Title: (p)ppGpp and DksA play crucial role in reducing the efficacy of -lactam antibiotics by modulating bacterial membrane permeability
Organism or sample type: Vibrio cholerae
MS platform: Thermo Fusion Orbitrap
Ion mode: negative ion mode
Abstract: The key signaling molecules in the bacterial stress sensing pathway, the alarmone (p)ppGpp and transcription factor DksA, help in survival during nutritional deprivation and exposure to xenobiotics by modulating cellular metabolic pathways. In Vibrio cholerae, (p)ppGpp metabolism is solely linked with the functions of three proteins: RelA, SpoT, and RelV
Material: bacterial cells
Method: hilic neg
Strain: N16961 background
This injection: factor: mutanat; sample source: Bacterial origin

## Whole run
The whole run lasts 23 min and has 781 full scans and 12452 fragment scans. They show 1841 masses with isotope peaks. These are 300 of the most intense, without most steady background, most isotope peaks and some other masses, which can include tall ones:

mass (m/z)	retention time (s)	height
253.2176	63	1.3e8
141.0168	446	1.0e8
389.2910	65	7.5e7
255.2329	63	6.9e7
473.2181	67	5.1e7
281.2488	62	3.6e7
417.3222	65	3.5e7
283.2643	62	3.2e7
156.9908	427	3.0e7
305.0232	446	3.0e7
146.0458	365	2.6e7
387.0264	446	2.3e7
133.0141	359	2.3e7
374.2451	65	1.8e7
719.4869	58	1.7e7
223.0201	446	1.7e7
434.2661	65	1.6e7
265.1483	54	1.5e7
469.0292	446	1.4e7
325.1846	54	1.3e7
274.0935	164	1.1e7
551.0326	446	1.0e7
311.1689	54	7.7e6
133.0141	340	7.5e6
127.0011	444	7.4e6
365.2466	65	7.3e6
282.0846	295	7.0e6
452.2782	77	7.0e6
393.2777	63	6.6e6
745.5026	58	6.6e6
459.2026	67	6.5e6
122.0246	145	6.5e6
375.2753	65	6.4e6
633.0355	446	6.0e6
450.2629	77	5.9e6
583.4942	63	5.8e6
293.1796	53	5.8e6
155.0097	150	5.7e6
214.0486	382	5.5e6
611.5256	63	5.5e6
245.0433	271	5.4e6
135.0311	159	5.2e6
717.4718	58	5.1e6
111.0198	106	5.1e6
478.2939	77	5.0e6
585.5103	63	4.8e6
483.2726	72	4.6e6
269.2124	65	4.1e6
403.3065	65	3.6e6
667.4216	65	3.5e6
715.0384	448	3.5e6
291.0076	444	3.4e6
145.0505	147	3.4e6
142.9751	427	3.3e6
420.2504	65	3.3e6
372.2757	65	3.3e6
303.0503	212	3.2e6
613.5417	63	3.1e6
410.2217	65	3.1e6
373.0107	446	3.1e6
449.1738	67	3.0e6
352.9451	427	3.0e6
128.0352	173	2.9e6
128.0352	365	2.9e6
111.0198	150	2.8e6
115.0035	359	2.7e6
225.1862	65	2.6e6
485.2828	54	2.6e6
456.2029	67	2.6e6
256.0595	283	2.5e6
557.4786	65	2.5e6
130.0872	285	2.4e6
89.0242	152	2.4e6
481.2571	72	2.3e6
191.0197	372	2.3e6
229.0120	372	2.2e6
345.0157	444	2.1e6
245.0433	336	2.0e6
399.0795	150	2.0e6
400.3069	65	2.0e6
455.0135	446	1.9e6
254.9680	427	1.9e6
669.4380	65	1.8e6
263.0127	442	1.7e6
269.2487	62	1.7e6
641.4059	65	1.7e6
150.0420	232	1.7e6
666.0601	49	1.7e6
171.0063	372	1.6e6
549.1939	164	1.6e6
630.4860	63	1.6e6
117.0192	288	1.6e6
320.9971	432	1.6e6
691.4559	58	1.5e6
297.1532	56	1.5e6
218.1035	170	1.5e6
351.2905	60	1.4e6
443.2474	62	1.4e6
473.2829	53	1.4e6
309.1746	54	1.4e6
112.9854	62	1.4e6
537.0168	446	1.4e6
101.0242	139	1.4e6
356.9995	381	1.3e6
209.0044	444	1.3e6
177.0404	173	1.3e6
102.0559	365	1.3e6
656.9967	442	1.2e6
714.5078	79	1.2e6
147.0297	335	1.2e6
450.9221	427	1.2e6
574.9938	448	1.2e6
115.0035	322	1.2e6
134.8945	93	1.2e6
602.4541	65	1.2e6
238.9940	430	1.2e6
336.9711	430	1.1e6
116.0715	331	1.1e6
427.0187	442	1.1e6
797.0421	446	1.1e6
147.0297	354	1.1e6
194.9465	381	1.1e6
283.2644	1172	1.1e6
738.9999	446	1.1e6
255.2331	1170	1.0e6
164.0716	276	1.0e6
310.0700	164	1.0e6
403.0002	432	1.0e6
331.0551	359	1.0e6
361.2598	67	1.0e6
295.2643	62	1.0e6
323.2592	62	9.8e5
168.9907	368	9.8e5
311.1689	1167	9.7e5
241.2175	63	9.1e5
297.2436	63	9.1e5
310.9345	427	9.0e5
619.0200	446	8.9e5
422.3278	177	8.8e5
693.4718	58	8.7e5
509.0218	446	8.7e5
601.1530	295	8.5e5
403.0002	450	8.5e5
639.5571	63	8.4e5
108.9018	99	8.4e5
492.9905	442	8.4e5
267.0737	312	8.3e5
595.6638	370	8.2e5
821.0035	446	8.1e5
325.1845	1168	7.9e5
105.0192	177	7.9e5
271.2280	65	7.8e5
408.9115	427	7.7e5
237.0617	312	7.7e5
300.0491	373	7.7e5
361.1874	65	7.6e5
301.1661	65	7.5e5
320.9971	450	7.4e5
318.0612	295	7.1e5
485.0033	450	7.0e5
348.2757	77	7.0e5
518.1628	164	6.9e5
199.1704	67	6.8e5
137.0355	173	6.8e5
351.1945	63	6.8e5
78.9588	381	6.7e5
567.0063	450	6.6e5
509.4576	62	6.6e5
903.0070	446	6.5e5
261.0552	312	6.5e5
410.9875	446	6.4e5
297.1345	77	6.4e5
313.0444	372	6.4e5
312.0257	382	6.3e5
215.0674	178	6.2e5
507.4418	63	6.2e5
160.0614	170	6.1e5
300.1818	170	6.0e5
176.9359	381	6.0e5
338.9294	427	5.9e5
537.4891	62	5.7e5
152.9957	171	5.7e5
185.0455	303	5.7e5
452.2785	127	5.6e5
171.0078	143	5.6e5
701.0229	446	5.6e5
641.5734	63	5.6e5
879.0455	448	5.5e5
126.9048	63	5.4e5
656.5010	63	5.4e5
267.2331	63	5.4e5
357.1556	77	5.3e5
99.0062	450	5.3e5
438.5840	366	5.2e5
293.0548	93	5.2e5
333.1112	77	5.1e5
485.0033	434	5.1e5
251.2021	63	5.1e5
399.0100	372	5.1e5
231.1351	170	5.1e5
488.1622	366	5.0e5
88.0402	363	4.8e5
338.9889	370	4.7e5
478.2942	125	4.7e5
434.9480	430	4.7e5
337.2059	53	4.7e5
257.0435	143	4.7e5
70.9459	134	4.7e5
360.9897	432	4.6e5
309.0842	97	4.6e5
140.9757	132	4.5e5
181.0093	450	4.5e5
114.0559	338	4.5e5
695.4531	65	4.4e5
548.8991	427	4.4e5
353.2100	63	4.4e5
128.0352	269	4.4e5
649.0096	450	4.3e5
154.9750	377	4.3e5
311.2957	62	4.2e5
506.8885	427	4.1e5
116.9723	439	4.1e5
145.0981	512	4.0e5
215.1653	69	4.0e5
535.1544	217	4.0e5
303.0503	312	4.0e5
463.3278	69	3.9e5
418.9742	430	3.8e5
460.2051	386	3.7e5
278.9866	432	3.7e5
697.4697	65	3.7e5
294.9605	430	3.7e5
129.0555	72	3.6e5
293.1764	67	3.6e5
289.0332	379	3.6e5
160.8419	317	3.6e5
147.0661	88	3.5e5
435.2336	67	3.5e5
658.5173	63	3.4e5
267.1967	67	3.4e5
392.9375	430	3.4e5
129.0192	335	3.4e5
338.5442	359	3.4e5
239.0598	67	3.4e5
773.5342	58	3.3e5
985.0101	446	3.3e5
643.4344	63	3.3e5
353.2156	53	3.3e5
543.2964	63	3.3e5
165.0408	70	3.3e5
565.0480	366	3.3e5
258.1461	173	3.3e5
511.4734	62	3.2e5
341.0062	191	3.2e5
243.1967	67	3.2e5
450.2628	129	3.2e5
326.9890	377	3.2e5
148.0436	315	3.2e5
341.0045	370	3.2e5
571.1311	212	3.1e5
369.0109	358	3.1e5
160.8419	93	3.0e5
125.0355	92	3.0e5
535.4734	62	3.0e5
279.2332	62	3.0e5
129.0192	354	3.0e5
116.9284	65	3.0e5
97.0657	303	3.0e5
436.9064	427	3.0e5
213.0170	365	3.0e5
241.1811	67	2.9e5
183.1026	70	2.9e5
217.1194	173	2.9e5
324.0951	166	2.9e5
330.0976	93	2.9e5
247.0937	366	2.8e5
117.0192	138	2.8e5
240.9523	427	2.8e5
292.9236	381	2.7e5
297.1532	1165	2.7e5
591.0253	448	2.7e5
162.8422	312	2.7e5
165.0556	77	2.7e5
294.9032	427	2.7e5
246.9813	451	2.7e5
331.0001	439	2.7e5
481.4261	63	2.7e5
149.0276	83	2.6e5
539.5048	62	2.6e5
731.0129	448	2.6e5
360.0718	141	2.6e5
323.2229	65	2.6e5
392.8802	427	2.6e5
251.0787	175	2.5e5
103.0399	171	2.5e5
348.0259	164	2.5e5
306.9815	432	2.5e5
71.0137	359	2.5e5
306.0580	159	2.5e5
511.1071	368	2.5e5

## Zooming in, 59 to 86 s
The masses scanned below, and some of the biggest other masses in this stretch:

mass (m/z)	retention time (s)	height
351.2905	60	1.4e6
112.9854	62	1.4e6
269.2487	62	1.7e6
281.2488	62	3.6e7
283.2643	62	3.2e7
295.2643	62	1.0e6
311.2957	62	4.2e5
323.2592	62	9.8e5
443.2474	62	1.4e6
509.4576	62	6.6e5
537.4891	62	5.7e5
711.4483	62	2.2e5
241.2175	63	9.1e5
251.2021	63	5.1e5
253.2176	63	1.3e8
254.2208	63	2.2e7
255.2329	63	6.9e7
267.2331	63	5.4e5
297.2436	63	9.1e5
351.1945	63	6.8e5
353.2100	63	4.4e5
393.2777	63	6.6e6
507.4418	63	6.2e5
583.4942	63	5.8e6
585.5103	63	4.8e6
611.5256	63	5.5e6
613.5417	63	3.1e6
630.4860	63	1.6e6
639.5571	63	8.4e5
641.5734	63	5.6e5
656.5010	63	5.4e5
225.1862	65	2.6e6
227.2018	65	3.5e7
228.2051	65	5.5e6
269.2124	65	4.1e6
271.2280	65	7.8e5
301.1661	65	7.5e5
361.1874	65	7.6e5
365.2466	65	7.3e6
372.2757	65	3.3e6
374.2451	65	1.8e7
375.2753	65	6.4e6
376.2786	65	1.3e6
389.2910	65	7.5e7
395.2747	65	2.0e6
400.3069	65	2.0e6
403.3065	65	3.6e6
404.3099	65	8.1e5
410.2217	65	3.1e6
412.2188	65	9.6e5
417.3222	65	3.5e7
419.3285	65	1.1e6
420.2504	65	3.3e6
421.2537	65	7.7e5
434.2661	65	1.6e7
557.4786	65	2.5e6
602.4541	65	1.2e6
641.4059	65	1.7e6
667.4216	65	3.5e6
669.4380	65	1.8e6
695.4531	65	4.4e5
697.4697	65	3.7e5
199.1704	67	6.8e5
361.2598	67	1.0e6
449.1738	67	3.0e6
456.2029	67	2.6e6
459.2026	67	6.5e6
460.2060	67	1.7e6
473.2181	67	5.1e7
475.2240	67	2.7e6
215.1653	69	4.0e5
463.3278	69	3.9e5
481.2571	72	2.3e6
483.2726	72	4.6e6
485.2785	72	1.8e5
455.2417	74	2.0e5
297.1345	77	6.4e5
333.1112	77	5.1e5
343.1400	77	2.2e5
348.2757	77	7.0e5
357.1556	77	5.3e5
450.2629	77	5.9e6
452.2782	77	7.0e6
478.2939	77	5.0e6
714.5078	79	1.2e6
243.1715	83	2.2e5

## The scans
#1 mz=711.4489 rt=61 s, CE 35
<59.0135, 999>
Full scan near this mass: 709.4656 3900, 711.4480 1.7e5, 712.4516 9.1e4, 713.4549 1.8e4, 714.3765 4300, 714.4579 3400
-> Ion formula C35H68O12P-; adduct and structure open. Likely class: Glycerophospholipids. Another ion of the same compound would help confirm this.
Peaks: m/z 59.0135 C2H3O2-

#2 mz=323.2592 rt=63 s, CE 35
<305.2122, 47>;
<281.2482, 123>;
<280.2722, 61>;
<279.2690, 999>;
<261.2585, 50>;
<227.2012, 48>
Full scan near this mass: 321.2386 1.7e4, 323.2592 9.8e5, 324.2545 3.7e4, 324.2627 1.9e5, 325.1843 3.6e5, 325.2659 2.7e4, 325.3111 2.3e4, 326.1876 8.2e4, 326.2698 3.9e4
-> C20H35O3-; most likely C20H36O3 as [M-H]-. No structure assigned.
Peaks: m/z 227.2012 C14H27O2- (C6H8O lost); m/z 261.2585 C19H33- (CH2O3 lost); m/z 279.2690 C19H35O- (CO2 lost); m/z 281.2482 C18H33O2- (C2H2O lost)

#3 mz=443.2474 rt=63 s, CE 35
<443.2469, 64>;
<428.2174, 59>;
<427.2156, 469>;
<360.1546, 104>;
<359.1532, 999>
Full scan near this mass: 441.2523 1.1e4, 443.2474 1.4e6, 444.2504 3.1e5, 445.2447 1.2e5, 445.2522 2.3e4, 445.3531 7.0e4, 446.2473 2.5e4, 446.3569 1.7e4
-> Formula C23H40O6S ([M-H]-), rings plus double bonds: 4. No structure assigned.
Peaks: m/z 359.1532 C17H27O6S- (C6H12 lost); m/z 427.2156 C22H35O6S- (CH4 lost); m/z 443.2469 C23H39O6S- precursor

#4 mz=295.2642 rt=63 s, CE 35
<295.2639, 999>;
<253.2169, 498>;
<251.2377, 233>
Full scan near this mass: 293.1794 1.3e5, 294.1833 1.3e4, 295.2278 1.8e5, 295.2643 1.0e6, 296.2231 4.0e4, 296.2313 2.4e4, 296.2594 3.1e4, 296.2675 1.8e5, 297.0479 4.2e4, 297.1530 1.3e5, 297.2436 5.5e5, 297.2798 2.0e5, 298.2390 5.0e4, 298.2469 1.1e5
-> Ion formula C19H35O2-; adduct and structure open.
Peaks: m/z 251.2377 C17H31O- (C2H4O lost); m/z 253.2169 C16H29O2- (C3H6 lost); m/z 295.2639 C19H35O2- precursor

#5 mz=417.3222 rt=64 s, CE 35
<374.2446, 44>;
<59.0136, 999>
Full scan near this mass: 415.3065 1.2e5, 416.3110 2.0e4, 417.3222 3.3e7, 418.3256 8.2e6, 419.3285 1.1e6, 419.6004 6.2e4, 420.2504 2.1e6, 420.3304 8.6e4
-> Ion formula C23H45O6-; adduct and structure open.
Peaks: m/z 59.0136 C2H3O2-

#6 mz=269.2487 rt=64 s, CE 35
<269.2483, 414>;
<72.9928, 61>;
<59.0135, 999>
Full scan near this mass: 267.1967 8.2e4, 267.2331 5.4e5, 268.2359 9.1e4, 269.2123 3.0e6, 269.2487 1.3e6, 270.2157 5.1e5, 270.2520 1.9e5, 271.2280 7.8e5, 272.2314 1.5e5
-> Ion formula C17H33O2-; adduct and structure open.
Peaks: m/z 59.0135 C2H3O2-; m/z 269.2483 C17H33O2- precursor

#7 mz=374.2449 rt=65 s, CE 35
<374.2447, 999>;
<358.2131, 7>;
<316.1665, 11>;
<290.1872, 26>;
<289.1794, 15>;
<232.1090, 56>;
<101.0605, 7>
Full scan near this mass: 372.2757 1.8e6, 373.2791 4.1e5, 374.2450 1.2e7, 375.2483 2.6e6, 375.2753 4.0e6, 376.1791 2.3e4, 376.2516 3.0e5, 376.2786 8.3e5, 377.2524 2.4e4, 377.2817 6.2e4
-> Ion formula C21H32N3O3-; adduct and structure open. Likely class: Benzene and substituted derivatives.
Peaks: m/z 101.0605 C5H9O2-; m/z 232.1090 C12H14N3O2-; m/z 289.1794 C18H25O3- (C3H7N3 lost); m/z 290.1872 C16H24N3O2- (C5H8O lost); m/z 316.1665 C17H22N3O3- (C4H10 lost); m/z 358.2131 C20H28N3O3- (CH4 lost); m/z 374.2447 C21H32N3O3- precursor

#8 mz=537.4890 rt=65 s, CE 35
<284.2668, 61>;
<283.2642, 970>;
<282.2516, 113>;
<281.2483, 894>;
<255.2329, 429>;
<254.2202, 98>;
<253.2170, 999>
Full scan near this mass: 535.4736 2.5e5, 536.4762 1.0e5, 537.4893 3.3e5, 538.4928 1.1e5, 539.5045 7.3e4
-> Ion formula C34H65O4-; adduct and structure open. Likely class: Fatty Acyls.
Peaks: m/z 253.2170 C16H29O2-; m/z 255.2329 C16H31O2-; m/z 281.2483 C18H33O2-; m/z 283.2642 C18H35O2-

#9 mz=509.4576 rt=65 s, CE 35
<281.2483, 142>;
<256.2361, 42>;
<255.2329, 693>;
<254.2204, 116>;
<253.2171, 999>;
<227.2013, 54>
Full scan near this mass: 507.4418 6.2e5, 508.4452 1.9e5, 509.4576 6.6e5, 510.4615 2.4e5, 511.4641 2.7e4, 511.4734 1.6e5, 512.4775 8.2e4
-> Formula C32H62O4 ([M-H]-), rings plus double bonds: 2. No structure assigned.
Peaks: m/z 227.2013 C14H27O2-; m/z 253.2171 C16H29O2-; m/z 255.2329 C16H31O2-; m/z 281.2483 C18H33O2-

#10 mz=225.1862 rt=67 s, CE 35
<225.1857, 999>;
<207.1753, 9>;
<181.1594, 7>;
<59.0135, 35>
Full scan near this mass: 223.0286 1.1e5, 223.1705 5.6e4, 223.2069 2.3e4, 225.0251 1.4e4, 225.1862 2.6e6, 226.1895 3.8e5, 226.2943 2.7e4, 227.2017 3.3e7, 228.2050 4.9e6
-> Ion formula C14H25O2-; adduct and structure open. Likely class: Fatty Acyls. May be an in-source fragment.
Peaks: m/z 59.0135 C2H3O2-; m/z 181.1594 C12H21O- (C2H4O lost); m/z 207.1753 C14H23O- (H2O lost); m/z 225.1857 C14H25O2- precursor

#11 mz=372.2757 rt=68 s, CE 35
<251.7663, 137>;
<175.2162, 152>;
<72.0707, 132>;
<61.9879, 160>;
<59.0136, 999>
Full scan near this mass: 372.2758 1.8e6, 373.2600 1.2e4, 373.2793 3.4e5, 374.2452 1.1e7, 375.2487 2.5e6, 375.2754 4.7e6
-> Ion formula C20H38NO5-; adduct and structure open.
Peaks: m/z 59.0136 C2H3O2-

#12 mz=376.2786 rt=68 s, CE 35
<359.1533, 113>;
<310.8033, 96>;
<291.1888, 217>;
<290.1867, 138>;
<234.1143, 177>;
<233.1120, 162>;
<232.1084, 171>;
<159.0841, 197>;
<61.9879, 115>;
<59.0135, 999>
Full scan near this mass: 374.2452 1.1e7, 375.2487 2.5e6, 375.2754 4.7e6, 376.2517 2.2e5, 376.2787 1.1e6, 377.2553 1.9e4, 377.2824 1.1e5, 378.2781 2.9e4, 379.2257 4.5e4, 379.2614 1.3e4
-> Ion formula probably C20H39O6-. What was isolated is the M+1 isotope of that ion.

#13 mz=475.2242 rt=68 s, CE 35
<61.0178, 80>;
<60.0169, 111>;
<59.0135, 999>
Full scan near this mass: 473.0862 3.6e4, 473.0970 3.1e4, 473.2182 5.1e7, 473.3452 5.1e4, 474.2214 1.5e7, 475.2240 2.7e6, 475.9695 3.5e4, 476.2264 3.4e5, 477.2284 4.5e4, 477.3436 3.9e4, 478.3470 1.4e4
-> Ion formula probably C26H33O8-. What was isolated is the M+2 isotope of that ion.

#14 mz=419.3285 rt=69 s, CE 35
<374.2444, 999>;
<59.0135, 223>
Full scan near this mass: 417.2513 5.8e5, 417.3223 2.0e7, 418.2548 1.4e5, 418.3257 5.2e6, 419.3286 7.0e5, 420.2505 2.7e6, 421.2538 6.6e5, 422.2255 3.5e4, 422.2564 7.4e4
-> Ion formula C23H45O6-; adduct and structure open. What was isolated is the M+2 isotope of that ion.

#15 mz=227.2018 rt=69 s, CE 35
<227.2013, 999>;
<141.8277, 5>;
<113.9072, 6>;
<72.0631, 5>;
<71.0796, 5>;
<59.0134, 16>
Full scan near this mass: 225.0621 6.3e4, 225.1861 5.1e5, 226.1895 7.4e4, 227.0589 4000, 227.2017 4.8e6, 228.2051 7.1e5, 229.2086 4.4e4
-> Ion formula C14H27O2-; adduct and structure open.

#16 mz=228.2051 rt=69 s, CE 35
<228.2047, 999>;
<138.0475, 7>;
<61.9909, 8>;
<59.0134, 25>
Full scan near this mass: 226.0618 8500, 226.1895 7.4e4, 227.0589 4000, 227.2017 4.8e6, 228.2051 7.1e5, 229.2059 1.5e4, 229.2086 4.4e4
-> Ion formula C14H27O2-; adduct and structure open. What was isolated is the M+1 isotope of that ion.

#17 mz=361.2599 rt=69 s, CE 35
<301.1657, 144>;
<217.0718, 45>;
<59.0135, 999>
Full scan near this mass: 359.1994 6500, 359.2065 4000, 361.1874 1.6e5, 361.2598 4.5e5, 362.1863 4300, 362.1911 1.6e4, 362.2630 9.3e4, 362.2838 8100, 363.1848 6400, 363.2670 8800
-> Ion formula C19H37O6-; adduct and structure open.
Peaks: m/z 59.0135 C2H3O2-

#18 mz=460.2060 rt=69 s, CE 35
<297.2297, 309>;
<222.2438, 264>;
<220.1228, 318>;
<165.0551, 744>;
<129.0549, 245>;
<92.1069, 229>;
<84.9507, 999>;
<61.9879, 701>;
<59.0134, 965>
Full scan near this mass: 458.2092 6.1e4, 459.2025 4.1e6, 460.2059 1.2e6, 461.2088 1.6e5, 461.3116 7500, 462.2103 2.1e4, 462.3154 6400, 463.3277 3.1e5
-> Ion formula probably C25H31O8-. What was isolated is the M+1 isotope of that ion.

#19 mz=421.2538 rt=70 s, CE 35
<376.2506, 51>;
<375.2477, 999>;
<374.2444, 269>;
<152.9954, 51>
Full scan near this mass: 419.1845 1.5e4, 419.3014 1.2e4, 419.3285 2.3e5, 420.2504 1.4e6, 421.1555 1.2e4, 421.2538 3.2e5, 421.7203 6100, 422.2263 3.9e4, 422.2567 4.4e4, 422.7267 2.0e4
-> Ion formula probably C22H34N3O5-. What was isolated is the M+1 isotope of that ion.

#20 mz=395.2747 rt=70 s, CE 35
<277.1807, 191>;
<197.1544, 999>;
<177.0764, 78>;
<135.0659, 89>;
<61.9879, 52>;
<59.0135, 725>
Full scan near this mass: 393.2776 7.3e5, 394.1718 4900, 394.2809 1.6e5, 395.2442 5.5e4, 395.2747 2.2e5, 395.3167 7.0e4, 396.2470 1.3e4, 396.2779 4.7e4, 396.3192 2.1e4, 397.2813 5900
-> Ranked ion formulas (unconfirmed): C18H39N2O7- 0.43. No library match.

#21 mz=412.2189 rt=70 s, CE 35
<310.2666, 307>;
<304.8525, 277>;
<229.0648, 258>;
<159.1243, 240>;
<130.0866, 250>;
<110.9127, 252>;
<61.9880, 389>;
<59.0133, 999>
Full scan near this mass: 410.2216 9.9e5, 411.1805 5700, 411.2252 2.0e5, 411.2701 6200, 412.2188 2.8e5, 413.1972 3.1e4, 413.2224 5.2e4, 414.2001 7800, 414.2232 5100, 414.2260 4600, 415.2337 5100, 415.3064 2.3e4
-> Ion formula probably C21H33ClN3O3-. What was isolated is the M+2 isotope of that ion.

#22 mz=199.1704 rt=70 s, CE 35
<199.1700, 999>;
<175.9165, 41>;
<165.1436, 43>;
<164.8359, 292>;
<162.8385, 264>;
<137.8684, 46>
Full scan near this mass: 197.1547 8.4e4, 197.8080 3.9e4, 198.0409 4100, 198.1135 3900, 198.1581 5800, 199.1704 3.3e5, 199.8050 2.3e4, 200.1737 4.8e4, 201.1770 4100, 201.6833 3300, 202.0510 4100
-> Ion formula probably C12H23O2-.

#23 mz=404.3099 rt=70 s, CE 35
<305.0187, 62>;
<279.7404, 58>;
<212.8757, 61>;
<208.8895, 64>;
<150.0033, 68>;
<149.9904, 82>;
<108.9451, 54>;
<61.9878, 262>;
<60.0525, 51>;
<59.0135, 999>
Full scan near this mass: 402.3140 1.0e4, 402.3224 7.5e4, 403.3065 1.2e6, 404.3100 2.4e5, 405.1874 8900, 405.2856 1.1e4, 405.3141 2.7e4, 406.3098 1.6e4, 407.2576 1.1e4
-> Ion formula probably C22H43O6-. What was isolated is the M+1 isotope of that ion.

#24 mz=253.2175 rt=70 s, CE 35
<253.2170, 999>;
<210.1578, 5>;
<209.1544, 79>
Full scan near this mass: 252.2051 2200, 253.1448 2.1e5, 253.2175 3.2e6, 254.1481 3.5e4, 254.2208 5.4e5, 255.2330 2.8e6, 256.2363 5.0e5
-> Ion formula C16H29O2-; adduct and structure open. May be an in-source fragment.
Peaks: m/z 209.1544 C13H21O2- (C3H8 lost); m/z 253.2170 C16H29O2- precursor

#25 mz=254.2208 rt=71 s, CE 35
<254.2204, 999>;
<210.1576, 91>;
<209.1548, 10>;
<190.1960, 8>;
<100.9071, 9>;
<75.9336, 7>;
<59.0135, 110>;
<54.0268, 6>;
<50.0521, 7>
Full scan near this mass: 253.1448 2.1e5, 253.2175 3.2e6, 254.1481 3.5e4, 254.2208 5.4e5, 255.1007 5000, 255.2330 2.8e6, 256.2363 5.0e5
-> C16H29O2-; most likely C16H30O2 as [M-H]-. No structure assigned. What was isolated is the M+1 isotope of that ion.

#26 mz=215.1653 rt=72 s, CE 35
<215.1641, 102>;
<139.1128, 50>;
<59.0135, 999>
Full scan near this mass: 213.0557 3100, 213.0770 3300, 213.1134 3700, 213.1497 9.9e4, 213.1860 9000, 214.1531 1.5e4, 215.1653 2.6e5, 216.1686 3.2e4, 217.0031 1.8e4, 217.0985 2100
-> [M-H]- of C12H24O3; a weak lead is 3-hydroxylauric acid, CCCCCCCCCC(O)CC(=O)O or something close to it.
Peaks: m/z 59.0135 C2H3O2-; m/z 139.1128 C9H15O- (C3H8O2 lost); m/z 215.1641 C12H23O3- precursor
Chance of each structure for C12H24O3 [M-H]-: 0.32 3-hydroxylauric acid, CCCCCCCCCC(O)CC(=O)O; 0.68 not listed

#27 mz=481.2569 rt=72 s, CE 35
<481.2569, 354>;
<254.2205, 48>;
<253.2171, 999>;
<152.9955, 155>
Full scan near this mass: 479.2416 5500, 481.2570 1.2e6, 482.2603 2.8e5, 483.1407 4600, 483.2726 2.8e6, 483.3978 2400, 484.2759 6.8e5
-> lysophosphatidylglycerol; LPG 16:1; C22H43O9P; [M-H]-. Double-bond position and branching are not determined.
Peaks: m/z 152.9955 C3H6O5P-; m/z 253.2171 C16H29O2-; m/z 481.2569 C22H42O9P- precursor

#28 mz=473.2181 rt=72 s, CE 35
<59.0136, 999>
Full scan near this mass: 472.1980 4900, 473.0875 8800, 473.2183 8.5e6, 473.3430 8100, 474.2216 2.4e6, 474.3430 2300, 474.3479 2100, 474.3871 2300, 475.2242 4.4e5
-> Ion formula probably C26H33O8-. A better scan would help confirm this.
Peaks: m/z 59.0136 C2H3O2-

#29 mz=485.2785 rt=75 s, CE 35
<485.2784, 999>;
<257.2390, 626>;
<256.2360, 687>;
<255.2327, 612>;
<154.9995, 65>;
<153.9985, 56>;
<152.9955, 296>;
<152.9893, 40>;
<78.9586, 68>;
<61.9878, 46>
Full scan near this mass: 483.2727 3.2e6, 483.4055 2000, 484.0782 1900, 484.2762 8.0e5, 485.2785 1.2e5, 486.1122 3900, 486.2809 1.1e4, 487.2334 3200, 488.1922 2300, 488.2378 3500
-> Ion formula probably C22H44O9P-. What was isolated is the M+2 isotope of that ion.

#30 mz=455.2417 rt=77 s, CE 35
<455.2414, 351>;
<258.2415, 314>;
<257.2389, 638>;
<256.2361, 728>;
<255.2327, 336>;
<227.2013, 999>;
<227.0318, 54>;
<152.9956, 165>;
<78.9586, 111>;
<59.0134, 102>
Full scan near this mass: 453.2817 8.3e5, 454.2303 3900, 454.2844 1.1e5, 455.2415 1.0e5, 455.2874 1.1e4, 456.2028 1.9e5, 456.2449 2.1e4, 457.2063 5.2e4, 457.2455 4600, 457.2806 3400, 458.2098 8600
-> Level 3: LPG 14:0 | C20H41O9P | [M-H]-.
Peaks: m/z 59.0134 C2H3O2-; m/z 78.9586 O3P-; m/z 152.9956 C3H6O5P-; m/z 227.0318 C6H12O7P-; m/z 227.2013 C14H27O2-; m/z 455.2414 C20H40O9P- precursor

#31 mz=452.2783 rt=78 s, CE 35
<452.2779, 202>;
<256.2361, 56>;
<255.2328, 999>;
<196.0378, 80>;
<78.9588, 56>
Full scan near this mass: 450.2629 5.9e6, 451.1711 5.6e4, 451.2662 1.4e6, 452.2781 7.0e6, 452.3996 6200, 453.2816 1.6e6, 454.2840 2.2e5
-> lysophosphatidylethanolamine; LPE 16:0; C21H44NO7P; [M-H]-. Branching and the place of the chain on the backbone are not determined.
Peaks: m/z 78.9588 O3P-; m/z 196.0378 C5H11NO5P-; m/z 255.2328 C16H31O2-; m/z 452.2779 C21H43NO7P- precursor

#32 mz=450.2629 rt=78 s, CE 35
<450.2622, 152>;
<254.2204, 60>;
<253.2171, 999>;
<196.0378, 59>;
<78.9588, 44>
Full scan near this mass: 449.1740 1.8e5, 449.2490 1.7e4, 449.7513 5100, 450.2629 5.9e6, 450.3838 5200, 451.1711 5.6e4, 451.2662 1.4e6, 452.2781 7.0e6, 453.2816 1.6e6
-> lysophosphatidylethanolamine; LPE 16:1; C21H42NO7P; [M-H]-. The chain is known only by its carbons and double bonds.
Peaks: m/z 78.9588 O3P-; m/z 196.0378 C5H11NO5P-; m/z 253.2171 C16H29O2-; m/z 450.2622 C21H41NO7P- precursor

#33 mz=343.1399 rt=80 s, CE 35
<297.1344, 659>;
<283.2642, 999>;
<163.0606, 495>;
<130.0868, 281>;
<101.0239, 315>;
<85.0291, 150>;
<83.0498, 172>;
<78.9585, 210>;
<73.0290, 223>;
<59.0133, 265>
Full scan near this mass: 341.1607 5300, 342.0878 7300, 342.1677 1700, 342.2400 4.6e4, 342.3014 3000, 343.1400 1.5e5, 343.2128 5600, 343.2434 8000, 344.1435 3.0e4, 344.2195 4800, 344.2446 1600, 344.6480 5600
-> Ion formula C16H23O8-; adduct and structure open.
Peaks: m/z 59.0133 C2H3O2-; m/z 73.0290 C3H5O2-; m/z 83.0498 C5H7O-; m/z 85.0291 C4H5O2-; m/z 101.0239 C4H5O3-; m/z 163.0606 C6H11O5-; m/z 297.1344 C15H21O6- (CH2O2 lost)

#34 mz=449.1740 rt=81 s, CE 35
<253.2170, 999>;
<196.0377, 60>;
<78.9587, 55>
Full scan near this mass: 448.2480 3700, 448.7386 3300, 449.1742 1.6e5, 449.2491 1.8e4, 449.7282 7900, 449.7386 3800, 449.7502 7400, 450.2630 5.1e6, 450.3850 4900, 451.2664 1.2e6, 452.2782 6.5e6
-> Comes out with scan 28, and together they fit one molecule, C24H30O6, as [M+CH3COO]- there and [M+Cl]- here. Going by this scan only: Ranked ion formulas (unconfirmed): C24H30ClO6- 0.34. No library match.

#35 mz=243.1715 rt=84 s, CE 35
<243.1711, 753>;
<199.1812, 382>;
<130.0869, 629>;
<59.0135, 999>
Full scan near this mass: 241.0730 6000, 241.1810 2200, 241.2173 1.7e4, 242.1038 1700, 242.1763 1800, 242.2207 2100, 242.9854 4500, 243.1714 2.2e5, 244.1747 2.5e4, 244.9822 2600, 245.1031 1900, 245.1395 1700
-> C12H23N2O3-; most likely C12H24N2O3 as [M-H]-. No structure assigned.
Peaks: m/z 59.0135 C2H3O2-; m/z 130.0869 C6H12NO2-; m/z 199.1812 C11H23N2O- (CO2 lost); m/z 243.1711 C12H23N2O3- precursor

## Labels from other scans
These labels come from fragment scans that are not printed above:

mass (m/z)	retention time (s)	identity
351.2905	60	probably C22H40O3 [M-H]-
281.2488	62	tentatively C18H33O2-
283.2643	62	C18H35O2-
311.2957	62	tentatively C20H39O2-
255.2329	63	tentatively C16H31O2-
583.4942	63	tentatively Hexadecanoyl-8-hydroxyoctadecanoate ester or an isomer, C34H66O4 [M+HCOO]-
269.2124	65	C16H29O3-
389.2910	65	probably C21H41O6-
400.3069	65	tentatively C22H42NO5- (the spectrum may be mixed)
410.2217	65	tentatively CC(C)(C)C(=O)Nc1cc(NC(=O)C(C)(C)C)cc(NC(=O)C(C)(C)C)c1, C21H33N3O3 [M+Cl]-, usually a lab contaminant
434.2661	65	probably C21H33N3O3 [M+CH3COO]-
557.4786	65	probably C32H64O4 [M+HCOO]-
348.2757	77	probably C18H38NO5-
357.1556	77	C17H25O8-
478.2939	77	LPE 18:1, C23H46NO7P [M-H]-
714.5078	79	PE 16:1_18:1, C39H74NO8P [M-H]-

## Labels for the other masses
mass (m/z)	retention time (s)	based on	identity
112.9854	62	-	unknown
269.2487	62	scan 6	C17H33O2-
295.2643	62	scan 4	C19H35O2-
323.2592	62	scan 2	probably C20H36O3 [M-H]-
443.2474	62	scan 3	probably C23H40O6S [M-H]-
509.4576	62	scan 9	probably C32H62O4 [M-H]-
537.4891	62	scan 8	C34H65O4-
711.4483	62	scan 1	probably C35H68O12P-
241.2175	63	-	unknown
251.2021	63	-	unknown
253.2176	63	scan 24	C16H29O2-
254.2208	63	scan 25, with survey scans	probably an isotope peak of 253.2176
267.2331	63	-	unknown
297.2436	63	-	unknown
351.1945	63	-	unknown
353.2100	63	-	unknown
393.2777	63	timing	probably [M+Cl]- of the molecule that gives 417.3222 (C21H42O4)
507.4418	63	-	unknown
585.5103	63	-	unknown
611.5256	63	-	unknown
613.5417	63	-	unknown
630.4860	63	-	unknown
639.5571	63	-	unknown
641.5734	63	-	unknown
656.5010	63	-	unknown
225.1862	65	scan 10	C14H25O2-
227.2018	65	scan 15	probably C14H27O2-
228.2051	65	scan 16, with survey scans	probably an isotope peak of 227.2018
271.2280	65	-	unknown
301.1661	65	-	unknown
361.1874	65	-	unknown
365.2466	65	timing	probably [M+Cl]- of the molecule that gives 389.2910 (C19H38O4)
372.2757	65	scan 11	C20H38NO5-
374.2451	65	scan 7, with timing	probably [M-H]- of the molecule that gives 410.2217 (C21H33N3O3), usually a lab contaminant
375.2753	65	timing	probably [M+HCOO]- of the molecule that gives 389.2910 (C19H38O4)
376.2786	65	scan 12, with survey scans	probably an isotope peak of 375.2753
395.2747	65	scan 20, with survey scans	probably an isotope peak of 393.2777
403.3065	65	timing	probably [M+HCOO]- of the molecule that gives 417.3222 (C21H42O4)
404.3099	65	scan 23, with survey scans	probably an isotope peak of 403.3065
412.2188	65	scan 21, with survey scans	probably an isotope peak of 410.2217
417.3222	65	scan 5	C23H45O6-, which with 403.3065 and 393.2777 fits [M+CH3COO]- of C21H42O4
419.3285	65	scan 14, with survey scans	probably an isotope peak of 417.3222
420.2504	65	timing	probably [M+HCOO]- of the molecule that gives 410.2217 (C21H33N3O3), usually a lab contaminant
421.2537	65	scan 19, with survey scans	probably an isotope peak of 420.2504
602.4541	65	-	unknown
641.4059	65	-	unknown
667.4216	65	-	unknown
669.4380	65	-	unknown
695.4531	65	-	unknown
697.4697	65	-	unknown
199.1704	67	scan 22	tentatively C12H23O2-
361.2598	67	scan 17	C19H37O6-
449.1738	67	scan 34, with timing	probably [M+Cl]- of the molecule that gives 473.2181 (tentatively C24H30O6)
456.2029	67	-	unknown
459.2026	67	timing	probably [M+HCOO]- of the molecule that gives 473.2181 (tentatively C24H30O6)
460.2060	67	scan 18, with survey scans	probably an isotope peak of 459.2026
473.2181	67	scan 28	tentatively C26H33O8-, which with 459.2026 and 449.1738 fits [M+CH3COO]- of C24H30O6
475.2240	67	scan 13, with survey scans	probably an isotope peak of 473.2181
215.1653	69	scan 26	tentatively 3-hydroxylauric acid or an isomer, C12H24O3 [M-H]-
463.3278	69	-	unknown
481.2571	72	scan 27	LPG 16:1, C22H43O9P [M-H]-
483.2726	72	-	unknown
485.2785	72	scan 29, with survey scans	probably an isotope peak of 483.2726
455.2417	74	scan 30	LPG 14:0, C20H41O9P [M-H]-
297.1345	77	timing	probably [M-H]- of the molecule that gives 343.1400 (C15H22O6)
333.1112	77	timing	probably [M+Cl]- of the molecule that gives 343.1400 (C15H22O6)
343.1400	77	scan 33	C16H23O8-, which with 297.1345 and 333.1112 fits [M+HCOO]- of C15H22O6
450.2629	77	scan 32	LPE 16:1, C21H42NO7P [M-H]-
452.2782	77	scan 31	LPE 16:0, C21H44NO7P [M-H]-
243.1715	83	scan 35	probably C12H24N2O3 [M-H]-

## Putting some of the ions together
- At 65 s, 3 masses probably come from one molecule, tentatively CC(C)(C)C(=O)Nc1cc(NC(=O)C(C)(C)C)cc(NC(=O)C(C)(C)C)c1 (C21H33N3O3), usually a lab contaminant: 410.2217 [M+Cl]-, 374.2451 [M-H]- and 420.2504 [M+HCOO]-.
- At 65 s, 3 masses probably come from one molecule, C21H42O4: 417.3222 [M+CH3COO]-, 403.3065 [M+HCOO]- and 393.2777 [M+Cl]-.
- At 65 s, 3 masses probably come from one molecule, C19H38O4: 389.2910 [M+CH3COO]-, 375.2753 [M+HCOO]- and 365.2466 [M+Cl]-.
- At 67 s, 3 masses probably come from one molecule, C24H30O6: 473.2181 [M+CH3COO]-, 459.2026 [M+HCOO]- and 449.1738 [M+Cl]-.
- At 77 s, 3 masses probably come from one molecule, C15H22O6: 343.1400 [M+HCOO]-, 297.1345 [M-H]- and 333.1112 [M+Cl]-.